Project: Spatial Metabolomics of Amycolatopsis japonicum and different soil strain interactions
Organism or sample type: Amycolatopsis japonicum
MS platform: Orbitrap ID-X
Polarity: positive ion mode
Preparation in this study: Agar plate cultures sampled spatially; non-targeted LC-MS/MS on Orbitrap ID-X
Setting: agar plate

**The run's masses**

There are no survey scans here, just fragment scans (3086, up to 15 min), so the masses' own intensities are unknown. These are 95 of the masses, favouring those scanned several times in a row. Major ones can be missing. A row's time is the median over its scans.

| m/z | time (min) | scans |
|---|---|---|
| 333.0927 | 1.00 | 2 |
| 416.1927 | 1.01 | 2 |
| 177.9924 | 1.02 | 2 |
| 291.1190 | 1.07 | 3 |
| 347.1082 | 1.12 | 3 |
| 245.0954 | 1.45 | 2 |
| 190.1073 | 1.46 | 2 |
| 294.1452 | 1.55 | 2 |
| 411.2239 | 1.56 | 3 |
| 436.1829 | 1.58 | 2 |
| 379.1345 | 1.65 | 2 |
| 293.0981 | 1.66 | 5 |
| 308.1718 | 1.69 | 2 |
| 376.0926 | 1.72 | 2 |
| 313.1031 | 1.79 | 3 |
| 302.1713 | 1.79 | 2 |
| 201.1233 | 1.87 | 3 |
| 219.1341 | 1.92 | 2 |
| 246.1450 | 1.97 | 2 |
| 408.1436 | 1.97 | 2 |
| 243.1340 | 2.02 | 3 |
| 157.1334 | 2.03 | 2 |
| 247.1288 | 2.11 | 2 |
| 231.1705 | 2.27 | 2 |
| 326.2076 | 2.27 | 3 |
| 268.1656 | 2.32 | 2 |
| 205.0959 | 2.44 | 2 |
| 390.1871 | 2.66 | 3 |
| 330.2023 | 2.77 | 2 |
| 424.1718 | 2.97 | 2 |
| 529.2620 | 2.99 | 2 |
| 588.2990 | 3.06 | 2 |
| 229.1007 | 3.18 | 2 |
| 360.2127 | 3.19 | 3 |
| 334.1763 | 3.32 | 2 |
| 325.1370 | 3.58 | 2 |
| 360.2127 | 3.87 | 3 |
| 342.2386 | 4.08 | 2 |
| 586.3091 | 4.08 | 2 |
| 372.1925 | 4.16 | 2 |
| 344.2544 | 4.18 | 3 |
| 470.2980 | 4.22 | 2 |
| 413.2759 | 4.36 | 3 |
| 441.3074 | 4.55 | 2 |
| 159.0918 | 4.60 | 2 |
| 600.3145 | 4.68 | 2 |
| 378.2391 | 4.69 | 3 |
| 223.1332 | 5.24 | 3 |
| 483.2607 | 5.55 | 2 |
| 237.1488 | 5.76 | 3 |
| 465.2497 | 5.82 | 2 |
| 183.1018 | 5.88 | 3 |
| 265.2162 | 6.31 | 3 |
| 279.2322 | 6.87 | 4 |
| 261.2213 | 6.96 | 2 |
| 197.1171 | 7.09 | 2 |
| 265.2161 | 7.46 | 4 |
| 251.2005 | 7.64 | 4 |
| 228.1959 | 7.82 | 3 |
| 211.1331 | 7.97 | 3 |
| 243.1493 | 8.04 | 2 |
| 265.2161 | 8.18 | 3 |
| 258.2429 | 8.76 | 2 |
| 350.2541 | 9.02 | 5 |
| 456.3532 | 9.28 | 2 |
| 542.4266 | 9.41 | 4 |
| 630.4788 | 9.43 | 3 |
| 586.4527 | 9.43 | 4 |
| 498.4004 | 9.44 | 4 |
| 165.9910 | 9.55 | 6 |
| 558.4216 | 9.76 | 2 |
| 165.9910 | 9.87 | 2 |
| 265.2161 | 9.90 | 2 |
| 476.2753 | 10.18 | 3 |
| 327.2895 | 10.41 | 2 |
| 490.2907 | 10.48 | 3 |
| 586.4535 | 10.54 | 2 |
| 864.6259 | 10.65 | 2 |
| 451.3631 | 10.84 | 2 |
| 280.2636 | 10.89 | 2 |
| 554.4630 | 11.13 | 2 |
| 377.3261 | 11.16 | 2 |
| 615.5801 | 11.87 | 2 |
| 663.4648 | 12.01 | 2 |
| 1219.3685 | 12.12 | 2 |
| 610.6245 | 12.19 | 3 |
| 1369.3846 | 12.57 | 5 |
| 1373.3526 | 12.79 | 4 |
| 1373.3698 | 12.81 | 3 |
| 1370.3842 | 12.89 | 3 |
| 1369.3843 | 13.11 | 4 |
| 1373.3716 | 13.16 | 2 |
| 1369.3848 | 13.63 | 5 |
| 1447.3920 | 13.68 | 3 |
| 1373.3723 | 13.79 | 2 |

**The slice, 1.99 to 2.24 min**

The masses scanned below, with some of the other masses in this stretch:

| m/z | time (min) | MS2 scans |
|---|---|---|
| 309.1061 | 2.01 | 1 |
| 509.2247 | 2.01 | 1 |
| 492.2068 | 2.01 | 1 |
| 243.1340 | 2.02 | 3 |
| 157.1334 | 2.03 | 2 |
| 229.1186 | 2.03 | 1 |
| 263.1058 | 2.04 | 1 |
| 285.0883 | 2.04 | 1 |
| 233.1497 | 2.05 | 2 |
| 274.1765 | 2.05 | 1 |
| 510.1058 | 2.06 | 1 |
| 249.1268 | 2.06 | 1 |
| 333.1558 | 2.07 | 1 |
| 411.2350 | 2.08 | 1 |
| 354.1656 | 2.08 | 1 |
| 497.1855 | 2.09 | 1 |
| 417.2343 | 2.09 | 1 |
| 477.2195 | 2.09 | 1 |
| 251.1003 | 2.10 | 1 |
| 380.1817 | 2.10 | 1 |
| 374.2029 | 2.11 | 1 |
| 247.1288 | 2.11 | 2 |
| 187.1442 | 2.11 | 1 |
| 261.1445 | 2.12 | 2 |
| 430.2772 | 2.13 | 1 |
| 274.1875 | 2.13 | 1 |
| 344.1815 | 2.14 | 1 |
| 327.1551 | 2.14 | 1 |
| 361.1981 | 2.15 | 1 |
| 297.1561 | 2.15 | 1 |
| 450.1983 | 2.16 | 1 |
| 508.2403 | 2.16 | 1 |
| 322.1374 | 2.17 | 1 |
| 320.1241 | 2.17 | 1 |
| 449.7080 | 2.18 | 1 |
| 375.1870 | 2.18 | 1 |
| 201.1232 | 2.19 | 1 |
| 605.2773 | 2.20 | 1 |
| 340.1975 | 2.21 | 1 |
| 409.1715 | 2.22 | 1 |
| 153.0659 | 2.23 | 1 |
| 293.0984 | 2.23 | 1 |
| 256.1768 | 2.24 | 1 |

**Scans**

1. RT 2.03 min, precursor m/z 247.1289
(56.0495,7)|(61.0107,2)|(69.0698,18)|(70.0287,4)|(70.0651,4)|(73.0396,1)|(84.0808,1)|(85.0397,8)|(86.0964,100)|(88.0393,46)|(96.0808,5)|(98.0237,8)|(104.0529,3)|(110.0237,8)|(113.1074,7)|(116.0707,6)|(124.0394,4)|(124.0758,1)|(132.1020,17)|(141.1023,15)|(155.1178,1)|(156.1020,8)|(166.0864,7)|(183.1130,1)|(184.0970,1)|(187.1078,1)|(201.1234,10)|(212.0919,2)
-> C10H18N2O5, [M+H]+: aspartylleucine or an isomer (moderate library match). CC(C)CC(NC(=O)C(N)CC(=O)O)C(=O)O.
Fragment ions: 56.0495: C3H6N+ | 69.0698: C5H9+ | 70.0287: C3H4NO+ | 70.0651: C4H8N+ | 84.0808: C5H10N+ | 85.0397: C3H5N2O+ | 86.0964: C5H12N+ | 88.0393: C3H6NO2+ | 98.0237: C4H4NO2+ | 110.0237: C5H4NO2+ | 113.1074: C6H13N2+ | 116.0707: C5H10NO2+ | 124.0394: C6H6NO2+ | 132.1020: C6H14NO2+ | 141.1023: C7H13N2O+ | 155.1178: C8H15N2O+ (loss of C2H4O4) | 156.1020: C8H14NO2+ (loss of C2H5NO3) | 166.0864: C9H12NO2+ | 183.1130: C9H15N2O2+ (loss of CH2O2 + H2O) | 184.0970: C9H14NO3+ (loss of CH5NO2) | 187.1078: C8H15N2O3+ (loss of C2H4O2) | 201.1234: C9H17N2O3+ (loss of CH2O2) | 212.0919: C10H14NO4+ (loss of H2O + NH3)

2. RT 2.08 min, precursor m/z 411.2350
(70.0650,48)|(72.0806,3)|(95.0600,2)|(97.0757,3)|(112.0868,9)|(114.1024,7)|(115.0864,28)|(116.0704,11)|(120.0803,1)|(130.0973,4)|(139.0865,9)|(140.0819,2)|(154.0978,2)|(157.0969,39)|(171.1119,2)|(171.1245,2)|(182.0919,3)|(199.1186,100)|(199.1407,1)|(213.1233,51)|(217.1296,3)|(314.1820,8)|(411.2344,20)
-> Likely formula C18H30N6O5 ([M+H]+, ion C18H31N6O5+). Estimated probability 1.00.
Fragment ions: 70.0650: C4H8N+ | 112.0868: C5H10N3+ | 114.1024: C5H12N3+ | 115.0864: C5H11N2O+ | 116.0704: C5H10NO2+ | 139.0865: C7H11N2O+ | 157.0969: C7H13N2O2+ | 199.1186: C8H15N4O2+ | 213.1233: C10H17N2O3+ | 314.1820: C13H24N5O4+ (loss of C5H7NO) | 411.2344: C18H31N6O5+ (precursor)
Candidates for C18H30N6O5 [M+H]+, with the chance of each: CC(=O)NC(CCCNC(=N)N)C(=O)N1CCCC1C(=O)N1CCCC1C(=O)O (in silico): 0.16 | none of these: 0.84

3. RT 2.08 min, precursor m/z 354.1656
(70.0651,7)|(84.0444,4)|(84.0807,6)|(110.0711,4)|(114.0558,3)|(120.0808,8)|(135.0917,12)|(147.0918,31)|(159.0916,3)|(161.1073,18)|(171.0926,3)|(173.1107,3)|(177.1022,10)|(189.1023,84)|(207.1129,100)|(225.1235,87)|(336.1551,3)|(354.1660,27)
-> Best ion formula, uncertain: C16H24N3O6+. This ion alone may not settle the call. Estimated probability 0.72.
Fragment ions: 70.0651: C4H8N+ | 84.0807: C5H10N+ | 110.0711: C5H8N3+ | 120.0808: C8H10N+ | 135.0917: C8H11N2+ | 147.0918: C9H11N2+ | 161.1073: C10H13N2+ | 177.1022: C10H13N2O+ | 189.1023: C11H13N2O+ | 207.1129: C11H15N2O2+ | 225.1235: C11H17N2O3+ | 354.1660: C16H24N3O6+ (precursor)

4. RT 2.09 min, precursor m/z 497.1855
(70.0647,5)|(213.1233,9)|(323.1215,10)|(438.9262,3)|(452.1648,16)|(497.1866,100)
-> Likely formula C19H30N4O10 ([M+Na]+, ion C19H30N4NaO10+). This ion alone may not settle the call. Estimated probability 0.80.
Fragment ions: 70.0647: C4H8N+ | 213.1233: C10H17N2O3+ | 323.1215: C13H20N2NaO6+ | 452.1648: C18H27N3NaO9+ (loss of CH3NO) | 497.1866: C19H30N4NaO10+ (precursor)

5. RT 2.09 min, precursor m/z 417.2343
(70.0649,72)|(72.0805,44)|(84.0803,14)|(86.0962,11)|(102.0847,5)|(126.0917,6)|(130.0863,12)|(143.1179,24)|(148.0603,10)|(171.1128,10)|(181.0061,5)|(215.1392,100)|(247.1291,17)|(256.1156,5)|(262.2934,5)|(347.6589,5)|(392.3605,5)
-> Best ion formula, uncertain: C18H33N4O7+. Estimated probability 0.51.
Fragment ions: 70.0649: C4H8N+ | 72.0805: C4H10N+ | 84.0803: C5H10N+ | 86.0962: C5H12N+ | 126.0917: C7H12NO+ | 130.0863: C6H12NO2+ | 143.1179: C7H15N2O+ | 148.0603: C5H10NO4+ | 171.1128: C8H15N2O2+ | 215.1392: C10H19N2O3+ | 247.1291: C10H19N2O5+

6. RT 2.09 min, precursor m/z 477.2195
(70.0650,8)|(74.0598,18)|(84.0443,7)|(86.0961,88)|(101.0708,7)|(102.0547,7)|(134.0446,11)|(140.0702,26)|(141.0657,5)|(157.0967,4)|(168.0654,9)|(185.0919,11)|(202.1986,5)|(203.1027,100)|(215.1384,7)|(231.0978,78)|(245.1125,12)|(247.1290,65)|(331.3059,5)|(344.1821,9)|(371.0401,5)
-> Likely formula C19H32N4O10 ([M+H]+, ion C19H33N4O10+). Estimated probability 1.00. Likely class: Polypeptides.
Fragment ions: 70.0650: C4H8N+ | 74.0598: C3H8NO+ | 84.0443: C4H6NO+ | 86.0961: C5H12N+ | 101.0708: C4H9N2O+ | 102.0547: C4H8NO2+ | 134.0446: C4H8NO4+ | 140.0702: C7H10NO2+ | 141.0657: C6H9N2O2+ | 157.0967: C7H13N2O2+ | 168.0654: C8H10NO3+ | 185.0919: C8H13N2O3+ | 203.1027: C8H15N2O4+ | 215.1384: C10H19N2O3+ | 231.0978: C9H15N2O5+ | 245.1125: C10H17N2O5+ | 247.1290: C10H19N2O5+

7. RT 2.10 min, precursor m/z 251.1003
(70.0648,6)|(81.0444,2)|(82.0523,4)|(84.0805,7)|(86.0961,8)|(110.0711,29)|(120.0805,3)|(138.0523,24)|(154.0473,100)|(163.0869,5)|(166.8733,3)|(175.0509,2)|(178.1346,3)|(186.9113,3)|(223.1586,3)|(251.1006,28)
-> Likely formula C10H16N2O4 ([M+Na]+, ion C10H16N2NaO4+). Estimated probability 0.98. Likely class: Carboxylic acids and derivatives.
Fragment ions: 70.0648: C4H8N+ | 84.0805: C5H10N+ | 86.0961: C5H12N+ | 138.0523: C5H9NNaO2+ | 154.0473: C5H9NNaO3+ (loss of C5H7NO) | 163.0869: C9H11N2O+ | 251.1006: C10H16N2NaO4+ (precursor)
Candidates for C10H16N2O4 [M+Na]+, with the chance of each: 1-[(2S)-2-acetamidopropanoyl]pyrrolidine-2-carboxylic acid, CC(=O)NC(C)C(=O)N1CCCC1C(=O)O: 0.11 | Hydroxyprolyl-Proline, O=C(O)C1CCCN1C(=O)C1CC(O)CN1: 0.05 | none of these: 0.84

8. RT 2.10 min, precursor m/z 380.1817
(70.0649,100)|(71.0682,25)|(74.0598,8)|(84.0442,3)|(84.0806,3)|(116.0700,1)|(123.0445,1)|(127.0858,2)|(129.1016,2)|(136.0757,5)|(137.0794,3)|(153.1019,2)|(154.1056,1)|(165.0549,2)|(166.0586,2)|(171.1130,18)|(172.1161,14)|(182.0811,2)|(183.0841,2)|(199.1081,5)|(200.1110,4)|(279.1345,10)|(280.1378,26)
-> [M+H]+ of C18H25N3O6; a weak lead is Thr-Pro-Tyr, CC(O)C(N)C(=O)N1CCCC1C(=O)NC(Cc1ccc(O)cc1)C(=O)O or something close to it. Estimated probability 0.51.
Fragment ions: 70.0649: C4H8N+ | 74.0598: C3H8NO+ | 136.0757: C8H10NO+ | 171.1130: C8H15N2O2+ | 199.1081: C9H15N2O3+ | 279.1345: C14H19N2O4+

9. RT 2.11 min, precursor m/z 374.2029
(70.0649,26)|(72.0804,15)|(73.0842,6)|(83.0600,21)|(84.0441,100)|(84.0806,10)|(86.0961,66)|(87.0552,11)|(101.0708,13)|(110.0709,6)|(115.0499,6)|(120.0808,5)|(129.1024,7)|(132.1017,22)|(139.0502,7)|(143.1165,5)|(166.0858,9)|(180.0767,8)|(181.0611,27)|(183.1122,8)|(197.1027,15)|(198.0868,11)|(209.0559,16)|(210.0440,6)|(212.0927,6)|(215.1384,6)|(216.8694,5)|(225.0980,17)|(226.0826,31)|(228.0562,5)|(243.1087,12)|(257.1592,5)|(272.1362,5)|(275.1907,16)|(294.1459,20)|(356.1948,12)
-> Likely formula C15H27N5O6 ([M+H]+, ion C15H28N5O6+). Estimated probability 0.96.
Fragment ions: 70.0649: C4H8N+ | 72.0804: C4H10N+ | 83.0600: C4H7N2+ | 84.0441: C4H6NO+ | 84.0806: C5H10N+ | 86.0961: C5H12N+ | 87.0552: C3H7N2O+ | 101.0708: C4H9N2O+ | 110.0709: C5H8N3+ | 115.0499: C4H7N2O2+ | 120.0808: C8H10N+ | 129.1024: C6H13N2O+ | 132.1017: C6H14NO2+ | 139.0502: C6H7N2O2+ | 166.0858: C9H12NO2+ | 180.0767: C8H10N3O2+ | 181.0611: C8H9N2O3+ | 183.1122: C9H15N2O2+ | 197.1027: C8H13N4O2+ | 198.0868: C8H12N3O3+ | 215.1384: C10H19N2O3+ | 225.0980: C9H13N4O3+ | 226.0826: C9H12N3O4+ | 243.1087: C9H15N4O4+

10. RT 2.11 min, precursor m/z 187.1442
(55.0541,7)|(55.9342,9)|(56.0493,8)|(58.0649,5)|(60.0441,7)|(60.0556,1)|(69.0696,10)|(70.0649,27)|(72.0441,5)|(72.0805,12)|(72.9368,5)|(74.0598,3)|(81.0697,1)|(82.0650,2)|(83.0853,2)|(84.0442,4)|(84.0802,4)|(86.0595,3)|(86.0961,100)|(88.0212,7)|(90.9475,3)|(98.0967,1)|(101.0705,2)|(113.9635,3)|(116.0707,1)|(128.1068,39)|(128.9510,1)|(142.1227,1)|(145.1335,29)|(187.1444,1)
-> Composition C9H19N2O2+; not identified further. Possibly formed in the source. Estimated probability 1.00.
Fragment ions: 55.0541: C4H7+ | 56.0493: C3H6N+ | 58.0649: C3H8N+ | 60.0441: C2H6NO+ | 69.0696: C5H9+ | 70.0649: C4H8N+ | 72.0441: C3H6NO+ | 72.0805: C4H10N+ | 86.0961: C5H12N+ | 128.1068: C7H14NO+ (loss of C2H5NO) | 145.1335: C7H17N2O+ (loss of C2H2O) | 187.1444: C9H19N2O2+ (precursor)

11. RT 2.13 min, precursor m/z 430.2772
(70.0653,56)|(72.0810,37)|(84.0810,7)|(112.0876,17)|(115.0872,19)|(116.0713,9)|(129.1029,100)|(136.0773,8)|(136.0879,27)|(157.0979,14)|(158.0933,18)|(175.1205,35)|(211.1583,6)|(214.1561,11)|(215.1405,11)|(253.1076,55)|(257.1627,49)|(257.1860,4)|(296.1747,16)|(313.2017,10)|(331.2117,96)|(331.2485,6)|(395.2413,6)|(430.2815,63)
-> Low-mass fragments fit 84.0810 C5H10N+, 72.0810 C4H10N+, 70.0653 C4H8N+. Often a marker: 70.0653 (proline immonium); isomers are possible. No confident formula. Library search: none.

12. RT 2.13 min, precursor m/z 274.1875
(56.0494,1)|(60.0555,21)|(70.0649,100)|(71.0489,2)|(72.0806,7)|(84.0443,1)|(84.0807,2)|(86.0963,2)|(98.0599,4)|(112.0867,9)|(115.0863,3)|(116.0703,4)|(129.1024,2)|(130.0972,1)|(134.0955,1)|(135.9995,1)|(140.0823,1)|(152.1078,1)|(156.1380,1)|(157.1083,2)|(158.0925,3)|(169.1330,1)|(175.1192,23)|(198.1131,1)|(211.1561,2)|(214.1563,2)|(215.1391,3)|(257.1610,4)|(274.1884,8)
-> Likely formula C11H23N5O3 ([M+H]+, ion C11H24N5O3+). Estimated probability 1.00. Likely class: Carboxylic acids and derivatives.
Fragment ions: 70.0649: C4H8N+ | 72.0806: C4H10N+ | 112.0867: C5H10N3+ | 175.1192: C6H15N4O2+ (loss of C5H9NO) | 274.1884: C11H24N5O3+ (precursor)
Candidates for C11H23N5O3 [M+H]+, with the chance of each: Arg-Val, CC(C)C(NC(=O)C(N)CCCNC(=N)N)C(=O)O: 0.20 | none of these: 0.80

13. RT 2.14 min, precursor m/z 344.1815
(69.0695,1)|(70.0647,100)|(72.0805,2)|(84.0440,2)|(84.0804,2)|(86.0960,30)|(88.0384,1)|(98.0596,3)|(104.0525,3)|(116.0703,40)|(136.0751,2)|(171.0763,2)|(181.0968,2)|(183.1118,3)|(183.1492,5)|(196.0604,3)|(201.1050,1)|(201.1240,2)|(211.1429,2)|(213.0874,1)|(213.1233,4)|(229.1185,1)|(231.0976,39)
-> Likely formula C15H25N3O6 ([M+H]+, ion C15H26N3O6+). Estimated probability 1.00. Likely class: Polypeptides.
Fragment ions: 70.0647: C4H8N+ | 86.0960: C5H12N+ | 116.0703: C5H10NO2+ | 183.1492: C10H19N2O+ | 213.1233: C10H17N2O3+ | 231.0976: C9H15N2O5+
Candidates for C15H25N3O6 [M+H]+, with the chance of each: Ile-Asp-Pro, CCC(C)C(N)C(=O)NC(CC(=O)O)C(=O)N1CCCC1C(=O)O: 0.49 | Leu-Asp-Pro, CC(C)CC(N)C(=O)NC(CC(=O)O)C(=O)N1CCCC1C(=O)O: 0.11 | none of these: 0.40

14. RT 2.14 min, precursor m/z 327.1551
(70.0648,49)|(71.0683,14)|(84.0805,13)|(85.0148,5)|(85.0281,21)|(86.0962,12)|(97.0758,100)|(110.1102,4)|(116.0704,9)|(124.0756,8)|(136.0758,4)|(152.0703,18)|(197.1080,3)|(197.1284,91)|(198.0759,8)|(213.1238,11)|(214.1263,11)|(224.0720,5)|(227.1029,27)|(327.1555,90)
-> Best ion formula, uncertain: C15H23N2O6+. Estimated probability 0.89.
Fragment ions: 70.0648: C4H8N+ | 84.0805: C5H10N+ | 85.0281: C4H5O2+ | 86.0962: C5H12N+ | 97.0758: C5H9N2+ | 116.0704: C5H10NO2+ | 124.0756: C7H10NO+ | 136.0758: C8H10NO+ | 152.0703: C8H10NO2+ | 197.1284: C10H17N2O2+ | 198.0759: C9H12NO4+ | 213.1238: C10H17N2O3+ | 227.1029: C10H15N2O4+ | 327.1555: C15H23N2O6+ (precursor)

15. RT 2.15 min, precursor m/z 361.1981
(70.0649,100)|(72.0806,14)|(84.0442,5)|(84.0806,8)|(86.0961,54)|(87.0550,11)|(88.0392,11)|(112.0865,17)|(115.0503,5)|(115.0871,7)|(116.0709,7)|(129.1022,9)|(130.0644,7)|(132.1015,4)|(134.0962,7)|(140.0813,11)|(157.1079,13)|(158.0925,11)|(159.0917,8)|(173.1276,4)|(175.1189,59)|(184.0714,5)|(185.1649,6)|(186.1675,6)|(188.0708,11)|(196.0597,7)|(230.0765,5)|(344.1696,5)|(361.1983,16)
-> Likely formula C17H24N6O3 ([M+H]+, ion C17H25N6O3+). Estimated probability 0.94. Likely class: Carboxylic acids and derivatives.
Fragment ions: 70.0649: C4H8N+ | 72.0806: C4H10N+ | 84.0442: C4H6NO+ | 84.0806: C5H10N+ | 86.0961: C5H12N+ | 87.0550: C3H7N2O+ | 88.0392: C3H6NO2+ | 112.0865: C5H10N3+ | 115.0503: C4H7N2O2+ | 115.0871: C5H11N2O+ | 116.0709: C5H10NO2+ | 129.1022: C6H13N2O+ | 130.0644: C9H8N+ | 134.0962: C9H12N+ | 140.0813: C6H10N3O+ | 157.1079: C6H13N4O+ | 158.0925: C6H12N3O2+ | 159.0917: C10H11N2+ | 173.1276: C8H17N2O2+ | 175.1189: C6H15N4O2+ | 184.0714: C7H10N3O3+ | 185.1649: C10H21N2O+ | 188.0708: C11H10NO2+ | 361.1983: C17H25N6O3+ (precursor)
Candidates for C17H24N6O3 [M+H]+, with the chance of each: N=C(N)NCCCC(N)C(=O)NC(Cc1c[nH]c2ccccc12)C(=O)O: 0.19 | none of these: 0.81

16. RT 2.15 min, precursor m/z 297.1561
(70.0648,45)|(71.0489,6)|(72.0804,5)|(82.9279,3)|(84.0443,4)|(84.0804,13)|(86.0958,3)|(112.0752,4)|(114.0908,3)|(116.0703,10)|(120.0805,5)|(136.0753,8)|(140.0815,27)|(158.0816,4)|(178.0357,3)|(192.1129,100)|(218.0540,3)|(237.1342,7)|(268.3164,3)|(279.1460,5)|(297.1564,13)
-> Likely formula C13H20N4O4 ([M+H]+, ion C13H21N4O4+). Estimated probability 0.94.
Fragment ions: 70.0648: C4H8N+ | 71.0489: C4H7O+ | 72.0804: C4H10N+ | 84.0443: C4H6NO+ | 84.0804: C5H10N+ | 112.0752: C6H10NO+ | 116.0703: C5H10NO2+ | 120.0805: C8H10N+ | 136.0753: C8H10NO+ | 140.0815: C6H10N3O+ | 158.0816: C7H12NO3+ | 192.1129: C10H14N3O+ | 237.1342: C11H17N4O2+ (loss of C2H4O2) | 297.1564: C13H21N4O4+ (precursor)
Candidates for C13H20N4O4 [M+H]+, with the chance of each: CC(=O)NC(CCCNc1nc(C)c(O)c(C)n1)C(=O)O (in silico): 0.12 | CC(=O)NC(CCCNc1nc(C)cc(CO)n1)C(=O)O (in silico): 0.08 | none of these: 0.80

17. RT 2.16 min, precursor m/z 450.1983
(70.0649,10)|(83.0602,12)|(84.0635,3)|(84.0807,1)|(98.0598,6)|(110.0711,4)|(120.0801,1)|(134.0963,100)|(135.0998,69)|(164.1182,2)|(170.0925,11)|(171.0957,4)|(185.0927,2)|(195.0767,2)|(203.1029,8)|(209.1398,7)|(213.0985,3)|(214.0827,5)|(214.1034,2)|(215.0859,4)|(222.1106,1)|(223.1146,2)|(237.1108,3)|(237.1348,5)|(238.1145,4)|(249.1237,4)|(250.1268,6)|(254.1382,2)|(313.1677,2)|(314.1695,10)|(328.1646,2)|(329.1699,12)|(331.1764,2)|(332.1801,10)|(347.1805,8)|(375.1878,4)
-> Composition C20H28N5O7+; not identified further. This ion alone may not settle the call. Estimated probability 0.95.
Fragment ions: 70.0649: C4H8N+ | 83.0602: C4H7N2+ | 98.0598: C5H8NO+ | 110.0711: C5H8N3+ | 134.0963: C9H12N+ | 170.0925: C7H12N3O2+ | 203.1029: C8H15N2O4+ | 209.1398: C10H17N4O+ | 214.0827: C8H12N3O4+ | 237.1348: C11H17N4O2+ | 314.1695: C14H24N3O5+ | 329.1699: C15H25N2O6+

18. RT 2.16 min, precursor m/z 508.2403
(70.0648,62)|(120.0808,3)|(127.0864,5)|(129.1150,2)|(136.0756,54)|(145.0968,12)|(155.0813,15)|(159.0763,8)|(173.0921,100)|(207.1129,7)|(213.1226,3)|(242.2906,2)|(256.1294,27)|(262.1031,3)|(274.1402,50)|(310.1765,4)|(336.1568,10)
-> Likely formula C23H33N5O8 ([M+H]+, ion C23H34N5O8+). Estimated probability 0.74.
Fragment ions: 70.0648: C4H8N+ | 127.0864: C6H11N2O+ | 136.0756: C8H10NO+ | 145.0968: C6H13N2O2+ | 155.0813: C7H11N2O2+ | 159.0763: C6H11N2O3+ | 173.0921: C7H13N2O3+ | 207.1129: C11H15N2O2+ | 256.1294: C11H18N3O4+ | 274.1402: C11H20N3O5+ | 336.1568: C18H24O6+•

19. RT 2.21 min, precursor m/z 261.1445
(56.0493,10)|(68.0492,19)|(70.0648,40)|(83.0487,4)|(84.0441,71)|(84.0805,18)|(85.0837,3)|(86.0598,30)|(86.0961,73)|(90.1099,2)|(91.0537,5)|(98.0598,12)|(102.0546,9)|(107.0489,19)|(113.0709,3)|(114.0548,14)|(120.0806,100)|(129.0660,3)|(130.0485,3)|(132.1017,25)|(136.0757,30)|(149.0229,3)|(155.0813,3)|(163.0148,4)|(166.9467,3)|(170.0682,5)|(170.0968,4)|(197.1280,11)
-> Likely formula C11H20N2O5 ([M+H]+, ion C11H21N2O5+). Estimated probability 0.99.
Fragment ions: 56.0493: C3H6N+ | 68.0492: C4H6N+ | 70.0648: C4H8N+ | 83.0487: C5H7O+ | 84.0441: C4H6NO+ | 84.0805: C5H10N+ | 86.0598: C4H8NO+ | 86.0961: C5H12N+ | 91.0537: C7H7+ | 98.0598: C5H8NO+ | 102.0546: C4H8NO2+ | 107.0489: C7H7O+ | 114.0548: C5H8NO2+ | 120.0806: C8H10N+ | 132.1017: C6H14NO2+ | 136.0757: C8H10NO+ | 197.1280: C10H17N2O2+ (loss of CH2O2 + H2O)
Candidates for C11H20N2O5 [M+H]+, with the chance of each: Glu-Leu, CC(C)CC(NC(=O)C(N)CCC(=O)O)C(=O)O: 0.28 | glutamylisoleucine, CCC(C)C(NC(=O)C(N)CCC(=O)O)C(=O)O: 0.06 | none of these: 0.66

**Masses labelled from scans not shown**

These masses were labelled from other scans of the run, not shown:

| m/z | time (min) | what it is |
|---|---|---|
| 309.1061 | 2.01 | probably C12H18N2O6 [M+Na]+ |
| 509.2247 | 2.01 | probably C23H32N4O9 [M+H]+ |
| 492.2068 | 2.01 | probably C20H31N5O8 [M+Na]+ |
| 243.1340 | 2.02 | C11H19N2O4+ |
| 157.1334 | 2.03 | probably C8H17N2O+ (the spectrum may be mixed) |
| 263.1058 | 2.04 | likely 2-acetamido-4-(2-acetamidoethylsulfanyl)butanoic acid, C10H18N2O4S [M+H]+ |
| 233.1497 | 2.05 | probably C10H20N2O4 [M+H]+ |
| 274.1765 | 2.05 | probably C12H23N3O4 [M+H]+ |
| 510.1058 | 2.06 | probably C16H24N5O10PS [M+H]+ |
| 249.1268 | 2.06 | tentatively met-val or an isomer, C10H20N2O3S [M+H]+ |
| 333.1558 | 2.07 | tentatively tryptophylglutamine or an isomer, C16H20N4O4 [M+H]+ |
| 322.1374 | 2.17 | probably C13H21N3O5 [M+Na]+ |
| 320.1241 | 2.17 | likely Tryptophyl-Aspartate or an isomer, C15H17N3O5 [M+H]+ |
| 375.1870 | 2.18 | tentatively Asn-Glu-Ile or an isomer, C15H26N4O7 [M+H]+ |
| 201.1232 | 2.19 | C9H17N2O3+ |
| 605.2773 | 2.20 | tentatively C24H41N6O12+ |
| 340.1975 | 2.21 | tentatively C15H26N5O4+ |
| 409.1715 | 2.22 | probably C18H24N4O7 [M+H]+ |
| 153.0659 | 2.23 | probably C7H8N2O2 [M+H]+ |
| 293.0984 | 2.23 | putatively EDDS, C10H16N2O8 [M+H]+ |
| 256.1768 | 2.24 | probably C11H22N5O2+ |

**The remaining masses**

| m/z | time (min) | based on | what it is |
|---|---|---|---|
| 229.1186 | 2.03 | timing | probably [M+H]+ of the molecule that gives 251.1003 (C10H16N2O4) |
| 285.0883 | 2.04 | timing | probably [M+Na]+ of the molecule that gives 263.1058 (C10H18N2O4S) |
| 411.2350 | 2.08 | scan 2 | probably C18H30N6O5 [M+H]+ |
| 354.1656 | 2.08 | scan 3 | tentatively C16H24N3O6+ |
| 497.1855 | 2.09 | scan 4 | probably C19H30N4O10 [M+Na]+ |
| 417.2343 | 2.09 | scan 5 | tentatively C18H33N4O7+ |
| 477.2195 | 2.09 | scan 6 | probably C19H32N4O10 [M+H]+ |
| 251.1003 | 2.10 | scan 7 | probably C10H16N2O4 [M+Na]+ |
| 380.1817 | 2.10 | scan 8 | tentatively Thr-Pro-Tyr or an isomer, C18H25N3O6 [M+H]+ |
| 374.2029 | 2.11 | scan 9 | probably C15H27N5O6 [M+H]+ |
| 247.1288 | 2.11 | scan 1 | tentatively aspartylleucine or an isomer, C10H18N2O5 [M+H]+ |
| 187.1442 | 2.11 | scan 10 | C9H19N2O2+ |
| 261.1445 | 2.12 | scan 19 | probably C11H20N2O5 [M+H]+ |
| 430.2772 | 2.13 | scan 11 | not assigned |
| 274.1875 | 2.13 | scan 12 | probably C11H23N5O3 [M+H]+ |
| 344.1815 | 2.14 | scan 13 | probably C15H25N3O6 [M+H]+ |
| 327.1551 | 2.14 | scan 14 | tentatively C15H23N2O6+ |
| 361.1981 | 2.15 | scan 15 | probably C17H24N6O3 [M+H]+ |
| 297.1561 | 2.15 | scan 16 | probably C13H20N4O4 [M+H]+ |
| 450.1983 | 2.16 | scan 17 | probably C20H28N5O7+ |
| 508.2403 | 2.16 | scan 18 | probably C23H33N5O8 [M+H]+ |
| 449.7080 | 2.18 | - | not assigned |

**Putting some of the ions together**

- At 2.04 min, 2 masses probably come from one molecule, likely 2-acetamido-4-(2-acetamidoethylsulfanyl)butanoic acid (C10H18N2O4S): 263.1058 [M+H]+ and 285.0883 [M+Na]+.
- At 2.10 min, 2 masses probably come from one molecule, C10H16N2O4: 251.1003 [M+Na]+ and 229.1186 [M+H]+.